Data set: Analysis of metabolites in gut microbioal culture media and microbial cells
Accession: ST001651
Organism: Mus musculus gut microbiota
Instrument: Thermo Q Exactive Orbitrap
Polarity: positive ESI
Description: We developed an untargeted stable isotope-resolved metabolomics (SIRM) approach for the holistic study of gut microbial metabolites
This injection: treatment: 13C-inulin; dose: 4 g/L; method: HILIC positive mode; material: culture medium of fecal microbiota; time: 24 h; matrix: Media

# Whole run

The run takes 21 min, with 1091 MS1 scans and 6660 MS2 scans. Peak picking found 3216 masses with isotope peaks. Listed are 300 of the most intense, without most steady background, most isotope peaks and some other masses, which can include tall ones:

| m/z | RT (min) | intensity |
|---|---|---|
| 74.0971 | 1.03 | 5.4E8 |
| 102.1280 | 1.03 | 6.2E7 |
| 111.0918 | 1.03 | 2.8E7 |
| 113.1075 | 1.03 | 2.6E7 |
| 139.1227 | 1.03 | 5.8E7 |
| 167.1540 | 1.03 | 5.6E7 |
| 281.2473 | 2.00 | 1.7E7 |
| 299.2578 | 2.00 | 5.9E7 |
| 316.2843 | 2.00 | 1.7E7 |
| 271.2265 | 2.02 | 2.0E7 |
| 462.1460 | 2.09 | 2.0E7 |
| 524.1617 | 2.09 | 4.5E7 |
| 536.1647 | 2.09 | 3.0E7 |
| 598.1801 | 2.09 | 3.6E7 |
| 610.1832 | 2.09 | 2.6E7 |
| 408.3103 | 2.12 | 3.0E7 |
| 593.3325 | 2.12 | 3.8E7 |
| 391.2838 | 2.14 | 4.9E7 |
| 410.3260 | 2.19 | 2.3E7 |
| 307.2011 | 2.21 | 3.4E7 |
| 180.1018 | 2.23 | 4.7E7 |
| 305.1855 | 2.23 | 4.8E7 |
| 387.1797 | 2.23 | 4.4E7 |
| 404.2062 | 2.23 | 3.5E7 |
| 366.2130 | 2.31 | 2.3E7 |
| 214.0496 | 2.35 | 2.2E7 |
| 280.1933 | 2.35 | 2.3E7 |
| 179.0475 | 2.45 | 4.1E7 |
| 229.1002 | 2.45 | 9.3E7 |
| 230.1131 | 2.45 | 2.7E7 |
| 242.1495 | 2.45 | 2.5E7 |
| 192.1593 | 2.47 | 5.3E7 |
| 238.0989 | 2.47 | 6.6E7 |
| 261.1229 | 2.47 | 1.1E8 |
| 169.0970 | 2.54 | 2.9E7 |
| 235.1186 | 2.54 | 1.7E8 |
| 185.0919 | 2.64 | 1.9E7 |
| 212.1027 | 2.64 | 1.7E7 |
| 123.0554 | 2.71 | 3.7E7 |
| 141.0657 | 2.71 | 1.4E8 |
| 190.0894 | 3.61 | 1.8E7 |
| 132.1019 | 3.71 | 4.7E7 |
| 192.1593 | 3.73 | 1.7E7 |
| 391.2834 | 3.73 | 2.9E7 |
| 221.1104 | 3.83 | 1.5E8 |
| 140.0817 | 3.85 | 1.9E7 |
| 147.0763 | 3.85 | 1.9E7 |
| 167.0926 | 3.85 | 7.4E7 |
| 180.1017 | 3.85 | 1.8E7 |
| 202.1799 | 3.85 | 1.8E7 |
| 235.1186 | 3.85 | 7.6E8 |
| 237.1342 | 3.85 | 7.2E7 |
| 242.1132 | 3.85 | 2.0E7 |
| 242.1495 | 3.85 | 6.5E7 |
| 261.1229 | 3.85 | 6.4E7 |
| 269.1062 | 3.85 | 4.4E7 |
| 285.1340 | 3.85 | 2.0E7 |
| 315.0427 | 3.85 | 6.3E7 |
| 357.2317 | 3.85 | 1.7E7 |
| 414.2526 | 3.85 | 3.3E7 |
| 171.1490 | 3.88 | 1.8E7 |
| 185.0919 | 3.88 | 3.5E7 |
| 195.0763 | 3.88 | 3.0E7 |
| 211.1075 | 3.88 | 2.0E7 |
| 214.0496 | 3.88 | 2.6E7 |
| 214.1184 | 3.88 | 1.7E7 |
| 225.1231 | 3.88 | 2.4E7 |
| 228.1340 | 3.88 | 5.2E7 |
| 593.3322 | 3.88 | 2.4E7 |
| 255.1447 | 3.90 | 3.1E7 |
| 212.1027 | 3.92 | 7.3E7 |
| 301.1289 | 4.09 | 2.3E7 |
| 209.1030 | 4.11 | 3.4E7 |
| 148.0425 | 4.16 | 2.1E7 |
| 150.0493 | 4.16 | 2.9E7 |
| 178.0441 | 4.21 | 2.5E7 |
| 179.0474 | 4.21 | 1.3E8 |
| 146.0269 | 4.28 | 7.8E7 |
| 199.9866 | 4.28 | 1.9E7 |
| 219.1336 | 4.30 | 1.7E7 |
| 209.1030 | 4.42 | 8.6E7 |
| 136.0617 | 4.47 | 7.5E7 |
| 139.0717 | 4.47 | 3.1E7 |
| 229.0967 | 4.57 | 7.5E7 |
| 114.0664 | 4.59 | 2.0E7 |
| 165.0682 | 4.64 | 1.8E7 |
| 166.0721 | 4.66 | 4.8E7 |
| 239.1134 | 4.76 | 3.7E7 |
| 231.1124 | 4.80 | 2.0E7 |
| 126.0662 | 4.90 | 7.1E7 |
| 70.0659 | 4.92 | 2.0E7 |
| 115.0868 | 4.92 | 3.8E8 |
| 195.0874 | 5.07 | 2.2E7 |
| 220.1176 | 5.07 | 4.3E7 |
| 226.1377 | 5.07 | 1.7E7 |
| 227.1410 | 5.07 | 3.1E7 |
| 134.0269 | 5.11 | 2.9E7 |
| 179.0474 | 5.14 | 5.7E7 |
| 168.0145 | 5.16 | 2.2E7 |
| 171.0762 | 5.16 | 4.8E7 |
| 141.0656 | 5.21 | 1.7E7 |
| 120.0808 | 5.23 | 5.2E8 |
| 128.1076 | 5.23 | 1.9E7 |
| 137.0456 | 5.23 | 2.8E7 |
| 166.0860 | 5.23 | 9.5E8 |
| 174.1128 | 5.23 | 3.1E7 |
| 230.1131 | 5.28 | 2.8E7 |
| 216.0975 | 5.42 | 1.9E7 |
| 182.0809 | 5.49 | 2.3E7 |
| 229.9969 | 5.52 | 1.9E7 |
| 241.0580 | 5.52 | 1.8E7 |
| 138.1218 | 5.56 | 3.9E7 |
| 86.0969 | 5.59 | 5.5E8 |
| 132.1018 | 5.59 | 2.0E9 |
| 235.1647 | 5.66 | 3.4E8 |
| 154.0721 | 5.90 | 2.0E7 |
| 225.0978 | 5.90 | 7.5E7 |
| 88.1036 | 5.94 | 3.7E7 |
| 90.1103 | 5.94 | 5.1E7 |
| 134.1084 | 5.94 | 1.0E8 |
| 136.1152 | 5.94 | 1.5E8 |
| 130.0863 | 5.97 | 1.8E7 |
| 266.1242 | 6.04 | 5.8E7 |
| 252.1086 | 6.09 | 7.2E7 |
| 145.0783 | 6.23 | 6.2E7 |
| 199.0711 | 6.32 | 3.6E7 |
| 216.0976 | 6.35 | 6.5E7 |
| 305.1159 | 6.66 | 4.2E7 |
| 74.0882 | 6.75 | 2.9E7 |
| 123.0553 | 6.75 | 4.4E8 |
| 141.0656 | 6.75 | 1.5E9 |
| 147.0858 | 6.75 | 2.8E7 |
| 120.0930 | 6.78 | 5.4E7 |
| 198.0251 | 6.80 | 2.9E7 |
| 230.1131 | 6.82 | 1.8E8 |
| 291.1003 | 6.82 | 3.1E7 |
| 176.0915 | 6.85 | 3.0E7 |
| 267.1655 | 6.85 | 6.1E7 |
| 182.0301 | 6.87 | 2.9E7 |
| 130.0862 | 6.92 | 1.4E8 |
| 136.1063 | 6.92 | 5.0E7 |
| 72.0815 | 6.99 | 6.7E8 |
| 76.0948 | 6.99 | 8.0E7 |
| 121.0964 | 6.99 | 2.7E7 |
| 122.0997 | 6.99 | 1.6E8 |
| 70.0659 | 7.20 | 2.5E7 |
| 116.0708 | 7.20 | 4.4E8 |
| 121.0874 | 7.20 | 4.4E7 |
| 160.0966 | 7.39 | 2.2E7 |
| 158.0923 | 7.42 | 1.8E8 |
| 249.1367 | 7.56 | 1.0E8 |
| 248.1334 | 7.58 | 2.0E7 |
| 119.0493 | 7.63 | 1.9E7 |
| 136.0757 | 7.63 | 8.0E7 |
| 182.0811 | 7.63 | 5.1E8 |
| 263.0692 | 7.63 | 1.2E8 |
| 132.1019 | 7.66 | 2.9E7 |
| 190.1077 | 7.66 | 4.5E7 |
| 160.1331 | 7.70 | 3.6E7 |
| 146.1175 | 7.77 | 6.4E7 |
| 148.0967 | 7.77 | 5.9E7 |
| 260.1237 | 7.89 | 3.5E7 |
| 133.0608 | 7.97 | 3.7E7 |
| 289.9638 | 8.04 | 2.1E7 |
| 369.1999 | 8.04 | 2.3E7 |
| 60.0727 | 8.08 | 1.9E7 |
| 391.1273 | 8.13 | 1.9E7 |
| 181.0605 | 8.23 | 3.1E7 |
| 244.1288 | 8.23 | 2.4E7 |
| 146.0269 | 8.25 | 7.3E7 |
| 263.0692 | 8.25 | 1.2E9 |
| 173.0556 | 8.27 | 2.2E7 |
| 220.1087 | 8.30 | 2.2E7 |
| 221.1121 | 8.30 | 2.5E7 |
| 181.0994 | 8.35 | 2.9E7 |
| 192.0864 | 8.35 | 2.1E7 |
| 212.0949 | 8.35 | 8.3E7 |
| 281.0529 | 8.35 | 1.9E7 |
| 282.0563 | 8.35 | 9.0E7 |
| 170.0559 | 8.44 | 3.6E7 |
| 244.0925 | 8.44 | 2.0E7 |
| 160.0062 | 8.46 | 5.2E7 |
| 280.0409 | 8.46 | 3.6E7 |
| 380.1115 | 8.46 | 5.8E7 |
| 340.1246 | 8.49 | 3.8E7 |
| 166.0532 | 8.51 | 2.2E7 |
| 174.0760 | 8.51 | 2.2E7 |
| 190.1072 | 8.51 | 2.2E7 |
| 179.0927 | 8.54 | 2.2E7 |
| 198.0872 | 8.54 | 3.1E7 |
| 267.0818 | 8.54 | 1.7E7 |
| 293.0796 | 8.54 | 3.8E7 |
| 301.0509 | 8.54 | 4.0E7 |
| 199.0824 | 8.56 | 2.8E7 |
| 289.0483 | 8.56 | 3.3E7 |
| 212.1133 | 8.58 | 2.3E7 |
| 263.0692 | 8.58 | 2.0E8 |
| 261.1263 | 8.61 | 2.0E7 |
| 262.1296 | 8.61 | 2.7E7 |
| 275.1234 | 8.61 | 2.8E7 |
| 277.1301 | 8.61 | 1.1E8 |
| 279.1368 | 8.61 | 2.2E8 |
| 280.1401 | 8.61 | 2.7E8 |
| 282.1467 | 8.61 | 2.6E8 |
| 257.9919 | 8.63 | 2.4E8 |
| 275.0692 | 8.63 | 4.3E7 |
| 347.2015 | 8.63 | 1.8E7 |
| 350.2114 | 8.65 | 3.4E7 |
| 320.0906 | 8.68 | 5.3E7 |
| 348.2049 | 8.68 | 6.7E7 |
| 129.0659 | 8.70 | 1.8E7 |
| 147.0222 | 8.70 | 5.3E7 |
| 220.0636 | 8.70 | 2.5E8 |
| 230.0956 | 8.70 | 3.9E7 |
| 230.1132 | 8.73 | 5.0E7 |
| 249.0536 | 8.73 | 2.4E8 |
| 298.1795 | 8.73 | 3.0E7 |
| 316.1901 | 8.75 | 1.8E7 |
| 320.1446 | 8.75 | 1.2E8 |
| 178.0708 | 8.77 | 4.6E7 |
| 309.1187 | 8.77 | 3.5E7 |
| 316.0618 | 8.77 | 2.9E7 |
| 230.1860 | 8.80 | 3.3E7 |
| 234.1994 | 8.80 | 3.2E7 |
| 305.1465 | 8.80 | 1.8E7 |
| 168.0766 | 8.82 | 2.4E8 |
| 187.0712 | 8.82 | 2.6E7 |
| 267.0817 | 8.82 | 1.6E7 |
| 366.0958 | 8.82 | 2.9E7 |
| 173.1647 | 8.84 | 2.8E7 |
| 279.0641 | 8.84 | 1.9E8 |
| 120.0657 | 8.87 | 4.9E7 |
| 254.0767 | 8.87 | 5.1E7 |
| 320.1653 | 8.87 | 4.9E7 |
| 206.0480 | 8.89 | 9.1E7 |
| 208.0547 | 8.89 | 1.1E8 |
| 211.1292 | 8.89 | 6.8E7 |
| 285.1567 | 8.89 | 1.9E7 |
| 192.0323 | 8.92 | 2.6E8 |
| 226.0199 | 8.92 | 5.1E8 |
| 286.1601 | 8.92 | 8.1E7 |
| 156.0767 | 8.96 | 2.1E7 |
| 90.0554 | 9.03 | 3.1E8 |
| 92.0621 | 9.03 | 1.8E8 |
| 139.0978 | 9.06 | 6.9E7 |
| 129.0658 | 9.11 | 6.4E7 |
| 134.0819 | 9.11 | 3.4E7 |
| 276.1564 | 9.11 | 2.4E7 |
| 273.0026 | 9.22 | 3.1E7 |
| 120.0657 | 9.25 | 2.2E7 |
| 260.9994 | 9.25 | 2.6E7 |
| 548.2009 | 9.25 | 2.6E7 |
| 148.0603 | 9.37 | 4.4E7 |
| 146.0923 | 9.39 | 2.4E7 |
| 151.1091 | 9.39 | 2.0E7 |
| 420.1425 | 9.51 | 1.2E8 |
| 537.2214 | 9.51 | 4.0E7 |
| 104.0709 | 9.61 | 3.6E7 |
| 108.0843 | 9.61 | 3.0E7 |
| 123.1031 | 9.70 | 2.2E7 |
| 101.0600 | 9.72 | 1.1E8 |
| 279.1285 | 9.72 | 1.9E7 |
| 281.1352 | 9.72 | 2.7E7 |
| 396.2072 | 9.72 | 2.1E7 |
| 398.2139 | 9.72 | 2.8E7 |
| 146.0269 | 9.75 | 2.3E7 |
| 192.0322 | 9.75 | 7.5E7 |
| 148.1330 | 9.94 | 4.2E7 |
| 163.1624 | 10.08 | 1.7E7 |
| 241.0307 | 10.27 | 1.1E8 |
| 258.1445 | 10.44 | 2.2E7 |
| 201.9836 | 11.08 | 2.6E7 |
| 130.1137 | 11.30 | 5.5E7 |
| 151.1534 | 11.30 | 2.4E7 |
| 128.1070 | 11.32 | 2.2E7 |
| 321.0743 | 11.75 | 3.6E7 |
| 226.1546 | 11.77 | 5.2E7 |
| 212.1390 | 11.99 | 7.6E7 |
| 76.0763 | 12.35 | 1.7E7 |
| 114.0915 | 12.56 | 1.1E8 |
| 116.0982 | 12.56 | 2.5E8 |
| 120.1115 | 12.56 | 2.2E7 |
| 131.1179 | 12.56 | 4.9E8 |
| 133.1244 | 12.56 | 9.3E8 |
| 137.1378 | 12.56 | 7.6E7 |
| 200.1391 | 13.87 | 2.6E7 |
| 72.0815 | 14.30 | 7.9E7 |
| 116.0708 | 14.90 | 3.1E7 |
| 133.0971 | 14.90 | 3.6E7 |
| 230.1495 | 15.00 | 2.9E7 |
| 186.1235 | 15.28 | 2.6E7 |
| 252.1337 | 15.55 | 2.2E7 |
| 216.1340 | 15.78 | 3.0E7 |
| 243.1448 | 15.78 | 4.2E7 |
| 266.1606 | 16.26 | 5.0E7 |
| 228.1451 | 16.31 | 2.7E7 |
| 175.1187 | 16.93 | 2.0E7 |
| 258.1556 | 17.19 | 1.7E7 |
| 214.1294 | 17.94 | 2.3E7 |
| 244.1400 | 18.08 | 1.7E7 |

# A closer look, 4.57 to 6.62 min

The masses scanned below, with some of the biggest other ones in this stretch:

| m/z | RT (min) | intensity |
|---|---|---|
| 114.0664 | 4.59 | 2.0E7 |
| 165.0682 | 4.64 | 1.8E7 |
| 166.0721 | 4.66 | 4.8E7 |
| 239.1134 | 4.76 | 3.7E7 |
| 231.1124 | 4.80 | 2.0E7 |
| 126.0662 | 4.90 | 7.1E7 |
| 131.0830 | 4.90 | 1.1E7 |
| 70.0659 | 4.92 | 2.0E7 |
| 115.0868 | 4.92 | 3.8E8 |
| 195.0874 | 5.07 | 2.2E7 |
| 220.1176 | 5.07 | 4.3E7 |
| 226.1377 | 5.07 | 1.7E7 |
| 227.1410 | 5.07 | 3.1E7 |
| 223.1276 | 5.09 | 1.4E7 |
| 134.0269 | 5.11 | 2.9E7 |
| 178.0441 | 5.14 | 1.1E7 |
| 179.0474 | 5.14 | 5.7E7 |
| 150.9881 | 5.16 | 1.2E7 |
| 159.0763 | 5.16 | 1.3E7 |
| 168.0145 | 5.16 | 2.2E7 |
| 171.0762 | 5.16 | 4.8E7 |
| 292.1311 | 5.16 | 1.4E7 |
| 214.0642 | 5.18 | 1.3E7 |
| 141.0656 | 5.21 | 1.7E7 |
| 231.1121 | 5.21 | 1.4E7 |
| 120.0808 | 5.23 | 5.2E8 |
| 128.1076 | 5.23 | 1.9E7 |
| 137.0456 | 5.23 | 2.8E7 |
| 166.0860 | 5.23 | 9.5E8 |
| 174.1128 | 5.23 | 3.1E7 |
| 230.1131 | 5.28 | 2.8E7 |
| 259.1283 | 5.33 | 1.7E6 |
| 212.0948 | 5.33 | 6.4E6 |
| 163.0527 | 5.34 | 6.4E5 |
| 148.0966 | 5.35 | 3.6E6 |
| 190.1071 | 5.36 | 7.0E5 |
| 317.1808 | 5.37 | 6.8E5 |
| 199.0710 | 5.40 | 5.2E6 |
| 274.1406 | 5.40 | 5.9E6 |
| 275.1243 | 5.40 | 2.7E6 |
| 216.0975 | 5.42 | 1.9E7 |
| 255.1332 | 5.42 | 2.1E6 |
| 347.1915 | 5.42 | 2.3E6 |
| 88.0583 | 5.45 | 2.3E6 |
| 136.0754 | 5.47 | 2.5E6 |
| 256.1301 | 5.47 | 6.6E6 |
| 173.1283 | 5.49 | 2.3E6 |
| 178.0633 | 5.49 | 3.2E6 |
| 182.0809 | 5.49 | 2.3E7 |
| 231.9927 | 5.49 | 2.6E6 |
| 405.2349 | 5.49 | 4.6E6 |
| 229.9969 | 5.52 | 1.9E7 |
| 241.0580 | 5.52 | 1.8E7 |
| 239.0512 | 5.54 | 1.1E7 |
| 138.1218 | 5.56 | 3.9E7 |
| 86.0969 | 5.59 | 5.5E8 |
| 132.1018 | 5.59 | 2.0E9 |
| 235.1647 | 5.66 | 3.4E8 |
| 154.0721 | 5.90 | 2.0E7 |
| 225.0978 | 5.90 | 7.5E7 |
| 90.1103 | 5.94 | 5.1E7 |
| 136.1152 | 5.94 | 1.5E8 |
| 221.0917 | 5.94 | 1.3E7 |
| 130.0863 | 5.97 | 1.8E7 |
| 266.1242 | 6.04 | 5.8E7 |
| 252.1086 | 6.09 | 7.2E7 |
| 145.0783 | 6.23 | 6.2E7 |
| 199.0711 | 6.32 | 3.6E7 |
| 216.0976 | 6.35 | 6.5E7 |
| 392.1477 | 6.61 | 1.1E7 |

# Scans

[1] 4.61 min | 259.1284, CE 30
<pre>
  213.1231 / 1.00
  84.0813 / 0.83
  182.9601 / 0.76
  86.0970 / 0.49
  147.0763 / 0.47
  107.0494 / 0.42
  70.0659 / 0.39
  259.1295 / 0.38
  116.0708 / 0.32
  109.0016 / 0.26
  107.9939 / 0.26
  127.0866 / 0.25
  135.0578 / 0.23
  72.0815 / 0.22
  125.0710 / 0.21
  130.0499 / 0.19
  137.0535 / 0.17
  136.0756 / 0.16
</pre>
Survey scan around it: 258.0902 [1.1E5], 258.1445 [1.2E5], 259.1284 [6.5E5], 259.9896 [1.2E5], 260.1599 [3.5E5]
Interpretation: Composition C11H19N2O5+; not identified further. Class: Carboxylic acids and derivatives.
Annotated peaks: 70.0659 C4H8N+ (loss of C7H11NO5); 72.0815 C4H10N+ (loss of C7H9NO5); 84.0813 C5H10N+ (loss of C6H9NO5); 86.0970 C5H12N+ (loss of C6H7NO5); 107.0494 C7H7O+ (loss of C4H12N2O4); 107.9939 CH2NO5+ (loss of C10H17N); 116.0708 C5H10NO2+ (loss of C6H9NO3); 125.0710 C6H9N2O+ (loss of C5H10O4); 127.0866 C6H11N2O+ (loss of C5H8O4); 130.0499 C5H8NO3+ (loss of C6H11NO2); 136.0756 C8H10NO+ (loss of C3H9NO4); 147.0763 C5H11N2O3+ (loss of C6H8O2); 213.1231 C10H17N2O3+ (loss of CH2O2); 259.1295 precursor

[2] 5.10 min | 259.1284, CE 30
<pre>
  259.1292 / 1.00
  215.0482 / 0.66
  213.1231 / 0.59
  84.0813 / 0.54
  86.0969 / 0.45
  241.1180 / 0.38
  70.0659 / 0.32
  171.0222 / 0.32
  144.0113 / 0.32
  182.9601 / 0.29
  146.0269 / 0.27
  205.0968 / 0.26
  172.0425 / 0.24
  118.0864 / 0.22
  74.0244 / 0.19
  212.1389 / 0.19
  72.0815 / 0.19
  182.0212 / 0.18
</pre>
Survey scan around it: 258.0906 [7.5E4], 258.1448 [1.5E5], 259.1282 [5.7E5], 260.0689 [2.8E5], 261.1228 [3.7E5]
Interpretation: Tentative composition C11H19N2O5+.
Annotated peaks: 70.0659 C4H8N+ (loss of C7H11NO5); 72.0815 C4H10N+ (loss of C7H9NO5); 74.0244 C2H4NO2+ (loss of C9H15NO3); 84.0813 C5H10N+ (loss of C6H9NO5); 86.0969 C5H12N+ (loss of C6H7NO5); 118.0864 C5H12NO2+ (loss of C6H7NO3); 205.0968 C11H13N2O2+ (loss of 3 H2O); 213.1231 C10H17N2O3+ (loss of CH2O2); 241.1180 C11H17N2O4+ (loss of H2O); 259.1292 precursor

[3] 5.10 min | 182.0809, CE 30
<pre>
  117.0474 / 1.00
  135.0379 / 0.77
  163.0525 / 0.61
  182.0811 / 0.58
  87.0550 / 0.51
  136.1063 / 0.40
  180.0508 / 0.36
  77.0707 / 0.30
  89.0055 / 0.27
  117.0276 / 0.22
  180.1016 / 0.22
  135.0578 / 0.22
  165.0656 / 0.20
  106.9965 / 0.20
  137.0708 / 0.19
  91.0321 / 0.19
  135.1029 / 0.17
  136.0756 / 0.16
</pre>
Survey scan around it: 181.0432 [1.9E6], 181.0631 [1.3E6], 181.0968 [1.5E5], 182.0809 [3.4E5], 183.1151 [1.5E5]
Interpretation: Composition C9H12NO3+; not identified further. This scan alone may not settle the call. Some main peaks are unassigned, so the spectrum may be mixed.

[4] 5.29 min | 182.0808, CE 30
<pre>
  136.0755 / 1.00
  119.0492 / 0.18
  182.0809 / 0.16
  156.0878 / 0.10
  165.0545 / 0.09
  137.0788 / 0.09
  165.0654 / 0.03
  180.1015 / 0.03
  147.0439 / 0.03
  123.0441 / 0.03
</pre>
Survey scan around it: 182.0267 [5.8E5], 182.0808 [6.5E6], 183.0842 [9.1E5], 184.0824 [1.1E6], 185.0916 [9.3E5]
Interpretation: Tentatively Tyrosine, NC(Cc1ccc(O)cc1)C(=O)O or a related isomer (C9H11NO3, [M+H]+). Class: Carboxylic acids and derivatives.
Annotated peaks: 119.0492 C8H7O+ (loss of CH5NO2); 136.0755 C8H10NO+ (loss of CH2O2); 165.0545 C9H9O3+ (loss of NH3); 182.0809 precursor
Candidates for C9H11NO3 [M+H]+, with the chance of each: Tyrosine, NC(Cc1ccc(O)cc1)C(=O)O, p=0.44; other, p=0.56

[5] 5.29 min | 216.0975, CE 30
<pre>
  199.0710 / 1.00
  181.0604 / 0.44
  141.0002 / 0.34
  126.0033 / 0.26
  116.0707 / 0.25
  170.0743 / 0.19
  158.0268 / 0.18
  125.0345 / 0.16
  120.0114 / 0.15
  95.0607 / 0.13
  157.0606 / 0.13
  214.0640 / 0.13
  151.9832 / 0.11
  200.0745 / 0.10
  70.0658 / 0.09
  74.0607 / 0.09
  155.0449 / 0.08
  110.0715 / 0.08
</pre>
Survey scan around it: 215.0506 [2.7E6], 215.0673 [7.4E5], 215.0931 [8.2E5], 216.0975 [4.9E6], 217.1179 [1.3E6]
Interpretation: Likely formula C8H13N3O4 ([M+H]+, ion C8H14N3O4+).
Annotated peaks: 70.0658 C4H8N+ (loss of C4H6N2O4); 74.0607 C3H8NO+ (loss of C5H6N2O3); 95.0607 C5H7N2+ (loss of C3H7NO4); 110.0715 C5H8N3+ (loss of C3H6O4); 116.0707 C5H10NO2+ (loss of C3H4N2O2); 125.0345 C5H5N2O2+ (loss of C3H9NO2); 155.0449 C6H7N2O3+ (loss of C2H7NO); 157.0606 C6H9N2O3+ (loss of C2H5NO); 181.0604 C8H9N2O3+ (loss of H2O + NH3); 199.0710 C8H11N2O4+ (loss of NH3)

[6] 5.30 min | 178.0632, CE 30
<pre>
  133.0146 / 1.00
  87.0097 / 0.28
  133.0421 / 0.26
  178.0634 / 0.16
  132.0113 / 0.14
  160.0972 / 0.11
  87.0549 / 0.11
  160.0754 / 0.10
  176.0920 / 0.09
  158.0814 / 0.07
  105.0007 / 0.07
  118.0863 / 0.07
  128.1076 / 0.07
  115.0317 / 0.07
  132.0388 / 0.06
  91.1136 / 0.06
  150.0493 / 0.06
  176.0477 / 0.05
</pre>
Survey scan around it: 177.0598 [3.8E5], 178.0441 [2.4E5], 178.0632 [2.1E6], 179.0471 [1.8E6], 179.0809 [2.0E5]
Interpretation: Precursor loses CH3NO to 133.0421. Fragments with one fitting formula: 118.0863 C5H12NO2+, 87.0549 C3H7N2O+. Formula: undetermined. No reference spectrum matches.

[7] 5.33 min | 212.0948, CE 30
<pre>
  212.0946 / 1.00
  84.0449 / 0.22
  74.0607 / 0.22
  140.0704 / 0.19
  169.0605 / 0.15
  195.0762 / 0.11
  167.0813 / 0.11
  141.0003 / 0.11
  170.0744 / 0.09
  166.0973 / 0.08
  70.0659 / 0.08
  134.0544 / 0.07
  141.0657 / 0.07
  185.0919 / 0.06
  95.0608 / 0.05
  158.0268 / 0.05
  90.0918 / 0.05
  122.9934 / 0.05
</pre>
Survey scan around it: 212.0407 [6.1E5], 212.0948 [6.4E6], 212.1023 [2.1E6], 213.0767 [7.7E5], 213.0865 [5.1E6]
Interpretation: Tentative composition C7H18NO4S+. This spectrum alone may not be enough to confirm it.

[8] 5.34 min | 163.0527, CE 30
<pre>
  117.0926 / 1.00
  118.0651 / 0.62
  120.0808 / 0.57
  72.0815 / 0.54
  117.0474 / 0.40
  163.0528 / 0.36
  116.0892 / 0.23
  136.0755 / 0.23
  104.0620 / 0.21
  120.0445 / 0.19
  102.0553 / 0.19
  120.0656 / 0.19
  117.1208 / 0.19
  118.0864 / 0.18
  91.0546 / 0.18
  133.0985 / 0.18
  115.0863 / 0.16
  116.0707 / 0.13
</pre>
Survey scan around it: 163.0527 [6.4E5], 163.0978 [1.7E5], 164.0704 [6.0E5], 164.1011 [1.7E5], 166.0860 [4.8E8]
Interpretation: Tentative composition C5H11N2O2S+. This spectrum alone may not be enough to confirm it. Some main peaks are unassigned, so the spectrum may be mixed.

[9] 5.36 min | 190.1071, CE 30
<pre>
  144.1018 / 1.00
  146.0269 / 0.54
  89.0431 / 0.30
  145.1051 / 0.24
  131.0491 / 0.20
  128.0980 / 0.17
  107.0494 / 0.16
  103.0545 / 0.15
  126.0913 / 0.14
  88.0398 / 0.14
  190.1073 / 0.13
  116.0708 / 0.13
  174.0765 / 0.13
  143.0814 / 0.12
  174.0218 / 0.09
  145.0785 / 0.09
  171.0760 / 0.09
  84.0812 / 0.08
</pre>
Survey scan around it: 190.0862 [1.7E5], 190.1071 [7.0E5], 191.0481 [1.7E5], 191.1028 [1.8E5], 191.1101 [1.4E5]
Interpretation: Composition C8H16NO4+; not identified further.

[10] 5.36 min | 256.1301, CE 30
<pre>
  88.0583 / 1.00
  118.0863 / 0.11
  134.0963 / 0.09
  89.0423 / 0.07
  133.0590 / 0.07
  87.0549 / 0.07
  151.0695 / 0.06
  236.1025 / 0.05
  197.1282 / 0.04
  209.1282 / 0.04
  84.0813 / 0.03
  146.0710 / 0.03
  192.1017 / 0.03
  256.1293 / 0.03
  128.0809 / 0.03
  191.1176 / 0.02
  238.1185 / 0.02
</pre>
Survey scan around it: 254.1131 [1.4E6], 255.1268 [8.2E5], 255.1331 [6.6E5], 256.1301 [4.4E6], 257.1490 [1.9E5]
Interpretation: Fragments with one fitting formula: 134.0963 C9H12N+, 118.0863 C5H12NO2+, 87.0549 C3H7N2O+. Formula: undetermined. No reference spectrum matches.

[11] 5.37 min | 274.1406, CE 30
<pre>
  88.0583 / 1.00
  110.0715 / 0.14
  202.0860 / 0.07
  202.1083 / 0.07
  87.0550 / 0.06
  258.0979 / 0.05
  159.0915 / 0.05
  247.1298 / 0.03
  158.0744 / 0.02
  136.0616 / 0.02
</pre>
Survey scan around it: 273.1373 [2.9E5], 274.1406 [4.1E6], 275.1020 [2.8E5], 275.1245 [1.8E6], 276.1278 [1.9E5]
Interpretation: Fragments with one fitting formula: 110.0715 C5H8N3+, 87.0550 C3H7N2O+. Formula: undetermined. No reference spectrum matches.

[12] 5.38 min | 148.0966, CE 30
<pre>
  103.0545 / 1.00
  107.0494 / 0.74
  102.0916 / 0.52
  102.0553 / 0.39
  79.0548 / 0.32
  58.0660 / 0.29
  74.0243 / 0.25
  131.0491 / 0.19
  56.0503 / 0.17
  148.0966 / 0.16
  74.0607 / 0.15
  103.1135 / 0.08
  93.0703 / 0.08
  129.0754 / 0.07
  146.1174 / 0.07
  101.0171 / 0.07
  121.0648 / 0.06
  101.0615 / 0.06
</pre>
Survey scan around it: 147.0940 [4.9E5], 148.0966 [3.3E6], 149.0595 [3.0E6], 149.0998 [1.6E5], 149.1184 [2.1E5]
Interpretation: Composition C6H14NO3+; not identified further.

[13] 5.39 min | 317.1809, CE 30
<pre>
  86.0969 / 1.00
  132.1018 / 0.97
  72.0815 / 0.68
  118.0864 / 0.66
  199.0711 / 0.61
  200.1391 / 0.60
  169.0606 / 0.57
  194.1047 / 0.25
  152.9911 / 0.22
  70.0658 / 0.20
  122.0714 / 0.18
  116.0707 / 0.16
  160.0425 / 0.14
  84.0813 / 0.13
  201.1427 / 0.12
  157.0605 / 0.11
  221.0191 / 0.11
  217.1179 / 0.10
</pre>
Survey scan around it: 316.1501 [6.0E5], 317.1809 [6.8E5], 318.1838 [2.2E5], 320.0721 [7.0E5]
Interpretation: Likely formula C13H24N4O5 ([M+H]+, ion C13H25N4O5+). This scan alone may not settle the call.
Annotated peaks: 70.0658 C4H8N+; 72.0815 C4H10N+; 84.0813 C5H10N+; 86.0969 C5H12N+; 116.0707 C5H10NO2+; 118.0864 C5H12NO2+ (loss of C8H13N3O3); 122.0714 C6H8N3+ (loss of C7H17NO5); 132.1018 C6H14NO2+ (loss of C7H11N3O3); 157.0605 C6H9N2O3+ (loss of C7H16N2O2); 169.0606 C7H9N2O3+ (loss of C6H16N2O2); 194.1047 C10H14N2O2+•; 199.0711 C8H11N2O4+ (loss of C5H14N2O); 200.1391 C9H18N3O2+ (loss of C4H7NO3); 217.1179 C9H17N2O4+ (loss of C4H8N2O)

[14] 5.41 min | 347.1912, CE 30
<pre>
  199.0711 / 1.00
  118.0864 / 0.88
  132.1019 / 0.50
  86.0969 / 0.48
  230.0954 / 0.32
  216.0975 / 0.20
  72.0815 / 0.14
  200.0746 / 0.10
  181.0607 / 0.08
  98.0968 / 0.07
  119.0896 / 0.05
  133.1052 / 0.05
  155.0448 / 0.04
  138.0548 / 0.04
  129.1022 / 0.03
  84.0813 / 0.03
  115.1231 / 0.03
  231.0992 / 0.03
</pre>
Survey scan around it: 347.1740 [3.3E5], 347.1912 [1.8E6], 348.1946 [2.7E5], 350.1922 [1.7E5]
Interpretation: Tentative composition C14H27N4O6+.
Annotated peaks: 72.0815 C4H10N+; 86.0969 C5H12N+; 98.0968 C6H12N+; 118.0864 C5H12NO2+; 132.1019 C6H14NO2+; 155.0448 C6H7N2O3+ (loss of C8H20N2O3); 181.0607 C8H9N2O3+; 199.0711 C8H11N2O4+ (loss of C6H16N2O2); 216.0975 C8H14N3O4+ (loss of C6H13NO2)

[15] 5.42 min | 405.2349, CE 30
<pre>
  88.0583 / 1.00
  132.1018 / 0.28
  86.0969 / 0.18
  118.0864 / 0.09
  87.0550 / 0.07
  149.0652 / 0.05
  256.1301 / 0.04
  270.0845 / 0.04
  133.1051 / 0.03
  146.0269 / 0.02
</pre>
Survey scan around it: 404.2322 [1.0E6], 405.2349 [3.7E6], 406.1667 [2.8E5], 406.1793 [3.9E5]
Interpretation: Fragments with one fitting formula: 132.1018 C6H14NO2+, 118.0864 C5H12NO2+, 87.0550 C3H7N2O+, 86.0969 C5H12N+. Often a marker: 86.0969 (leucine or isoleucine immonium); isomers are possible. Formula: undetermined. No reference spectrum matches.

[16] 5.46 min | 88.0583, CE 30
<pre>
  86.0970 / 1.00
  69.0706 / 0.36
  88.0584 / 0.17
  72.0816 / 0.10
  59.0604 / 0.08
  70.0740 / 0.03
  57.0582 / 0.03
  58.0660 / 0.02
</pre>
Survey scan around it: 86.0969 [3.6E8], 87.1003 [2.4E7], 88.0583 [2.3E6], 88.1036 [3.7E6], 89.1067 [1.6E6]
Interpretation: Formula: undetermined. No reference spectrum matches. The spectrum may be mixed.

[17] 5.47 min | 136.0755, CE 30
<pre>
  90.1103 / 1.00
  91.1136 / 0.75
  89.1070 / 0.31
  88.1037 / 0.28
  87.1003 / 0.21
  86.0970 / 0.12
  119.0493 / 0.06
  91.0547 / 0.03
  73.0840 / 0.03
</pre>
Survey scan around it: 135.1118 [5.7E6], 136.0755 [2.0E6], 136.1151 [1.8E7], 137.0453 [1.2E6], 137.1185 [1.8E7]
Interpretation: Composition C8H10NO+; not identified further. May be an in-source fragment. Some main peaks are unassigned, so the spectrum may be mixed. The spectrum may be mixed.

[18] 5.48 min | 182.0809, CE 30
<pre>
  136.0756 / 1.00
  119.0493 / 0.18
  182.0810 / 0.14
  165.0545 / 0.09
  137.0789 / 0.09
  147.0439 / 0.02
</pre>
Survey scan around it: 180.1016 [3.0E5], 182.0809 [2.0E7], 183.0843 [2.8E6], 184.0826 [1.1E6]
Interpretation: [M+H]+ of C9H11NO3; probably Tyrosine, NC(Cc1ccc(O)cc1)C(=O)O or a near isomer. Class: Carboxylic acids and derivatives.
Annotated peaks: 119.0493 C8H7O+ (loss of CH5NO2); 136.0756 C8H10NO+ (loss of CH2O2); 165.0545 C9H9O3+ (loss of NH3); 182.0810 precursor
Candidates for C9H11NO3 [M+H]+, with the chance of each: Tyrosine, NC(Cc1ccc(O)cc1)C(=O)O, p=0.44; other, p=0.56

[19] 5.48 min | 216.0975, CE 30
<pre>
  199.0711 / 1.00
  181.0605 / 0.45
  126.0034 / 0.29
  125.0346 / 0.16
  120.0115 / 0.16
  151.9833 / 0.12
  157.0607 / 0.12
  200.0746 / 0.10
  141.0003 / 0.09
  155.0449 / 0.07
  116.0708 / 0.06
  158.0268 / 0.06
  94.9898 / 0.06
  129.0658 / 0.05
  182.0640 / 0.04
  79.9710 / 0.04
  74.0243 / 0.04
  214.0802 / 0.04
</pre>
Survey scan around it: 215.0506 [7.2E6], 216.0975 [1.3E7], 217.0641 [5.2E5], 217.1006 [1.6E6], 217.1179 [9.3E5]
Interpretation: Likely formula C8H13N3O4 ([M+H]+, ion C8H14N3O4+).
Annotated peaks: 116.0708 C5H10NO2+ (loss of C3H4N2O2); 125.0346 C5H5N2O2+ (loss of C3H9NO2); 129.0658 C5H9N2O2+ (loss of C3H5NO2); 155.0449 C6H7N2O3+ (loss of C2H7NO); 157.0607 C6H9N2O3+ (loss of C2H5NO); 181.0605 C8H9N2O3+ (loss of H2O + NH3); 199.0711 C8H11N2O4+ (loss of NH3)

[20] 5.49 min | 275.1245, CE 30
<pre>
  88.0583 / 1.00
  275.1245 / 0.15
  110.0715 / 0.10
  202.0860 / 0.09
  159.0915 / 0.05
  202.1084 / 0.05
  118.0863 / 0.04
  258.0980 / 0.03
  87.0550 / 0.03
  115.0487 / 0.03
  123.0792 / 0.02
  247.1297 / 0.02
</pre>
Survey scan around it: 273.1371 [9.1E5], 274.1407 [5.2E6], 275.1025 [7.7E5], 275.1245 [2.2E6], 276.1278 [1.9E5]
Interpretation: Fragments with one fitting formula: 110.0715 C5H8N3+. Formula: undetermined. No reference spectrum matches.

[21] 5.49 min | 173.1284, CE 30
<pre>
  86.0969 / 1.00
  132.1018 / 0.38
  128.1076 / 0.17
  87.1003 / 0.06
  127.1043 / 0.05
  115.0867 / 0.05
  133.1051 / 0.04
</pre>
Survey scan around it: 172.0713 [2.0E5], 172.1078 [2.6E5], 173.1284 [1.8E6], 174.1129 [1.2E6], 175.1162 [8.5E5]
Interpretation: Composition C8H17N2O2+; not identified further. Class: Carboxylic acids and derivatives.
Annotated peaks: 86.0969 C5H12N+ (loss of C3H5NO2); 115.0867 C5H11N2O+ (loss of C3H6O); 128.1076 C7H14NO+ (loss of CH3NO); 132.1018 C6H14NO2+ (loss of C2H3N)

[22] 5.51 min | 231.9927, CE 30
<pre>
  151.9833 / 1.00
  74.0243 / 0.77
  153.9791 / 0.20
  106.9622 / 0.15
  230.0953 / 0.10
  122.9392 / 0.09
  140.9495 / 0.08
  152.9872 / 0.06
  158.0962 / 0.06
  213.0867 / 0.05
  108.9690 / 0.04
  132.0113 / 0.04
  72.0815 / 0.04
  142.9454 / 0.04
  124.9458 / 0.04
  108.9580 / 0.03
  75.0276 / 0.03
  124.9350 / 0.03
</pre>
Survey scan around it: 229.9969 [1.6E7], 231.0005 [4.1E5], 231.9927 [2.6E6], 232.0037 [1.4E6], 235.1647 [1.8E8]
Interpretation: Fragments with one fitting formula: 74.0243 C2H4NO2+. Formula: undetermined. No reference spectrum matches.

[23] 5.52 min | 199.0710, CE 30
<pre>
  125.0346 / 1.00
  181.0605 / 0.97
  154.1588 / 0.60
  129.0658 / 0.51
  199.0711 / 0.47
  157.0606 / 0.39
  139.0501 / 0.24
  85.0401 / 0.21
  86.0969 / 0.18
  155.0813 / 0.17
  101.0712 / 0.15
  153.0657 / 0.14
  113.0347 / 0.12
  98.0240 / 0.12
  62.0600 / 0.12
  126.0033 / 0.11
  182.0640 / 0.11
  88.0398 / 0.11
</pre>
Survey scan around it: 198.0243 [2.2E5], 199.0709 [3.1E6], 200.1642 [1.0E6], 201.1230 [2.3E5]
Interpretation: This mass peaks at the same time as that of scan 5, and the two masses fit one molecule, C8H13N3O4, as [M+H]+ there and [M+H-NH3]+ here. So this ion is probably C8H11N2O4+.
Annotated peaks: 62.0600 C2H8NO+ (loss of C6H3NO3); 85.0401 C3H5N2O+ (loss of C5H6O3); 88.0398 C3H6NO2+ (loss of C5H5NO2); 98.0240 C4H4NO2+ (loss of C4H7NO2); 101.0712 C4H9N2O+ (loss of C4H2O3); 113.0347 C4H5N2O2+ (loss of C4H6O2); 125.0346 C5H5N2O2+ (loss of C3H6O2); 129.0658 C5H9N2O2+ (loss of C3H2O2); 139.0501 C6H7N2O2+ (loss of C2H4O2); 153.0657 C7H9N2O2+ (loss of CH2O2); 155.0813 C7H11N2O2+ (loss of CO2); 157.0606 C6H9N2O3+ (loss of C2H2O); 181.0605 C8H9N2O3+ (loss of H2O); 199.0711 precursor

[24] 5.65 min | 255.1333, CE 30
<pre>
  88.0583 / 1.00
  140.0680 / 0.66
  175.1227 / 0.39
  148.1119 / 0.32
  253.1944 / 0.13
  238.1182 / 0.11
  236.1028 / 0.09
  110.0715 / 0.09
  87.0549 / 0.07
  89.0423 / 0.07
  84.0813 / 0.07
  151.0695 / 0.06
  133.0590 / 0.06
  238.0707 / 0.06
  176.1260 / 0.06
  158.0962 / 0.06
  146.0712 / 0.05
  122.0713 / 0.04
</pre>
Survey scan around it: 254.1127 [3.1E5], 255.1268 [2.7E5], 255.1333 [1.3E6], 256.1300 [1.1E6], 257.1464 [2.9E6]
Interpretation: Tentative composition C12H19N2O4+. This ion alone may not settle the call. Some main peaks are unassigned, so the spectrum may be mixed.

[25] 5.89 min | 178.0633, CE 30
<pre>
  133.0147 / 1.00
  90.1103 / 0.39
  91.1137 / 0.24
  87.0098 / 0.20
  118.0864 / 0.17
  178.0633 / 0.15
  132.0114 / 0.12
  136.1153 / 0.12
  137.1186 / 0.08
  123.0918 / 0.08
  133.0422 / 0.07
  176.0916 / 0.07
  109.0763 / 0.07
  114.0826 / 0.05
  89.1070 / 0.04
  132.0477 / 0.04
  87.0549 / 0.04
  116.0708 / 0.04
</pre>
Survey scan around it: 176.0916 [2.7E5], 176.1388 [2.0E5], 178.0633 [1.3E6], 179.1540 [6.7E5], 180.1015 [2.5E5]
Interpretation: Fragments with one fitting formula: 118.0864 C5H12NO2+. Formula: undetermined. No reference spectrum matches.

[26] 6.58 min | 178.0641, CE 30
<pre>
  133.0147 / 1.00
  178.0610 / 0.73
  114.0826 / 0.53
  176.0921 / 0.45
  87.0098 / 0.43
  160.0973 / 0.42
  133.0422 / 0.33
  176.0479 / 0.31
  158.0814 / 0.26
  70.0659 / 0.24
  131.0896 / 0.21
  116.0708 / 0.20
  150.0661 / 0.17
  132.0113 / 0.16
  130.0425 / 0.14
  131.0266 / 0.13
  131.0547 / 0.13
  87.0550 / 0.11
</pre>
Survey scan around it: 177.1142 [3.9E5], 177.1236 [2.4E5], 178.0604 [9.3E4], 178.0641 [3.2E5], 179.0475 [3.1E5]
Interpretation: Precursor loses CH3NO to 133.0422. Fragments with one fitting formula: 116.0708 C5H10NO2+, 87.0550 C3H7N2O+. Formula: undetermined. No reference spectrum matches. The spectrum may be mixed.

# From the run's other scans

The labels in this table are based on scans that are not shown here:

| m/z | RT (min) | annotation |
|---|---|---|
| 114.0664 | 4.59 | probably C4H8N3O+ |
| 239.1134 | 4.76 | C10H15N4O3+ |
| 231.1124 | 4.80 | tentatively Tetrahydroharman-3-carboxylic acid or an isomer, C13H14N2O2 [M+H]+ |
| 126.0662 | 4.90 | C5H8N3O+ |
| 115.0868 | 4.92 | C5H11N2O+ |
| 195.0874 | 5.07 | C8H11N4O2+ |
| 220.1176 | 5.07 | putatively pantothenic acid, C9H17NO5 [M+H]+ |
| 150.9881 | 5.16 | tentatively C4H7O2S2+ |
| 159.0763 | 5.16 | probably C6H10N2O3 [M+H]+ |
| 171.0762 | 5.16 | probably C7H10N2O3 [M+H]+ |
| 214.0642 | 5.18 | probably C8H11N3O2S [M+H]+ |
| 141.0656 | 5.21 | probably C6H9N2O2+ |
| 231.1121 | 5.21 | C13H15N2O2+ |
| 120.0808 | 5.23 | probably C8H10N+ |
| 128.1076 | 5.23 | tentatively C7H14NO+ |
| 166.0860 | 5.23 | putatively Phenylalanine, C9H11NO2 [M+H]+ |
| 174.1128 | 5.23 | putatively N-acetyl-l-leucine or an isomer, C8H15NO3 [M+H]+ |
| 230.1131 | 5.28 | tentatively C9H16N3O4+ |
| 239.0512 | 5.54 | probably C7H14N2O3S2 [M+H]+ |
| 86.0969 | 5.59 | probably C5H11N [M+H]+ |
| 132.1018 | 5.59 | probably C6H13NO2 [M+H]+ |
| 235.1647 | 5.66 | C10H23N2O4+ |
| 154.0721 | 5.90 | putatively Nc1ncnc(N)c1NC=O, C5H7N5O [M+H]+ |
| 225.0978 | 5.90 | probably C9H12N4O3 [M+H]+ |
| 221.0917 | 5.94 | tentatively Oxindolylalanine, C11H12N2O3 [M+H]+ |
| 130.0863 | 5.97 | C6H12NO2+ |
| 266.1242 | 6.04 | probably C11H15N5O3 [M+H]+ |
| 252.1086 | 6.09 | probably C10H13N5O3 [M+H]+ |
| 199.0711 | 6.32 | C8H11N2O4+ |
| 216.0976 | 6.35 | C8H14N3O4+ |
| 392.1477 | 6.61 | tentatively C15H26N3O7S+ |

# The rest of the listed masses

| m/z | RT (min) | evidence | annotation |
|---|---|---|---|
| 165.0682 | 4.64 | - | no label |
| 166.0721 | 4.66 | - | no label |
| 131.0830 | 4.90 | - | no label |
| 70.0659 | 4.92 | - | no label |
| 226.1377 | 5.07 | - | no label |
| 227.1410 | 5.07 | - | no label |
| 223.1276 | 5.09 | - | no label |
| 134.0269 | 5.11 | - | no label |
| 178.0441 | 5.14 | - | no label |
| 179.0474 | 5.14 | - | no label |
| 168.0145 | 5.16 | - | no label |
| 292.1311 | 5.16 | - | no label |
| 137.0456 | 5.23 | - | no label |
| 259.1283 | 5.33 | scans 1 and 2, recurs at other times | C11H19N2O5+ (perhaps background, or a peak's tail) |
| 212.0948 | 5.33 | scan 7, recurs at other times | tentatively C7H18NO4S+ (perhaps background, or a peak's tail) |
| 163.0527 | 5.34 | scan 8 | tentatively C5H11N2O2S+ (the spectrum may be mixed) |
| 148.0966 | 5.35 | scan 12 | probably C6H14NO3+ |
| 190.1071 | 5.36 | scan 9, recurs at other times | probably C8H16NO4+ (perhaps background, or a peak's tail) |
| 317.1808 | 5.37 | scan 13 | probably C13H24N4O5 [M+H]+ |
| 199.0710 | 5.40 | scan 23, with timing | probably [M+H-NH3]+ of the molecule that gives 216.0975 (C8H13N3O4) |
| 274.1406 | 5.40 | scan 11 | no label |
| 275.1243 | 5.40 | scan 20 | no label |
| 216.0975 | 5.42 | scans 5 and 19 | probably C8H13N3O4 [M+H]+ |
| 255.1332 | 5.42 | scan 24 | tentatively C12H19N2O4+ (the spectrum may be mixed) |
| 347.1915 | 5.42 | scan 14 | tentatively C14H27N4O6+ |
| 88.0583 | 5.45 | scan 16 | no label |
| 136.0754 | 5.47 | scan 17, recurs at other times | probably C8H10NO+ (the spectrum may be mixed) (perhaps background, or a peak's tail) |
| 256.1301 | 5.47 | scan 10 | no label |
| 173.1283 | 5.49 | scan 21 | C8H17N2O2+ |
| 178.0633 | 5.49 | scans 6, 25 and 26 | no label |
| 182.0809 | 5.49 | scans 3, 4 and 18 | likely Tyrosine or an isomer, C9H11NO3 [M+H]+ |
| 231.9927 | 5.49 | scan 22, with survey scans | probably an isotope peak of 229.9969 |
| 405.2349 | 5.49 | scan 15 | no label |
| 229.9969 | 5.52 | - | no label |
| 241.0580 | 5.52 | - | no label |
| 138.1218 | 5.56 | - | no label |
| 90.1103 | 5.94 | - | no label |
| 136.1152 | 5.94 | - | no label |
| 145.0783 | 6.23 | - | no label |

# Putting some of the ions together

- At 5.42 min, 2 masses probably come from one molecule, C8H13N3O4: 216.0975 [M+H]+ and 199.0710 [M+H-NH3]+.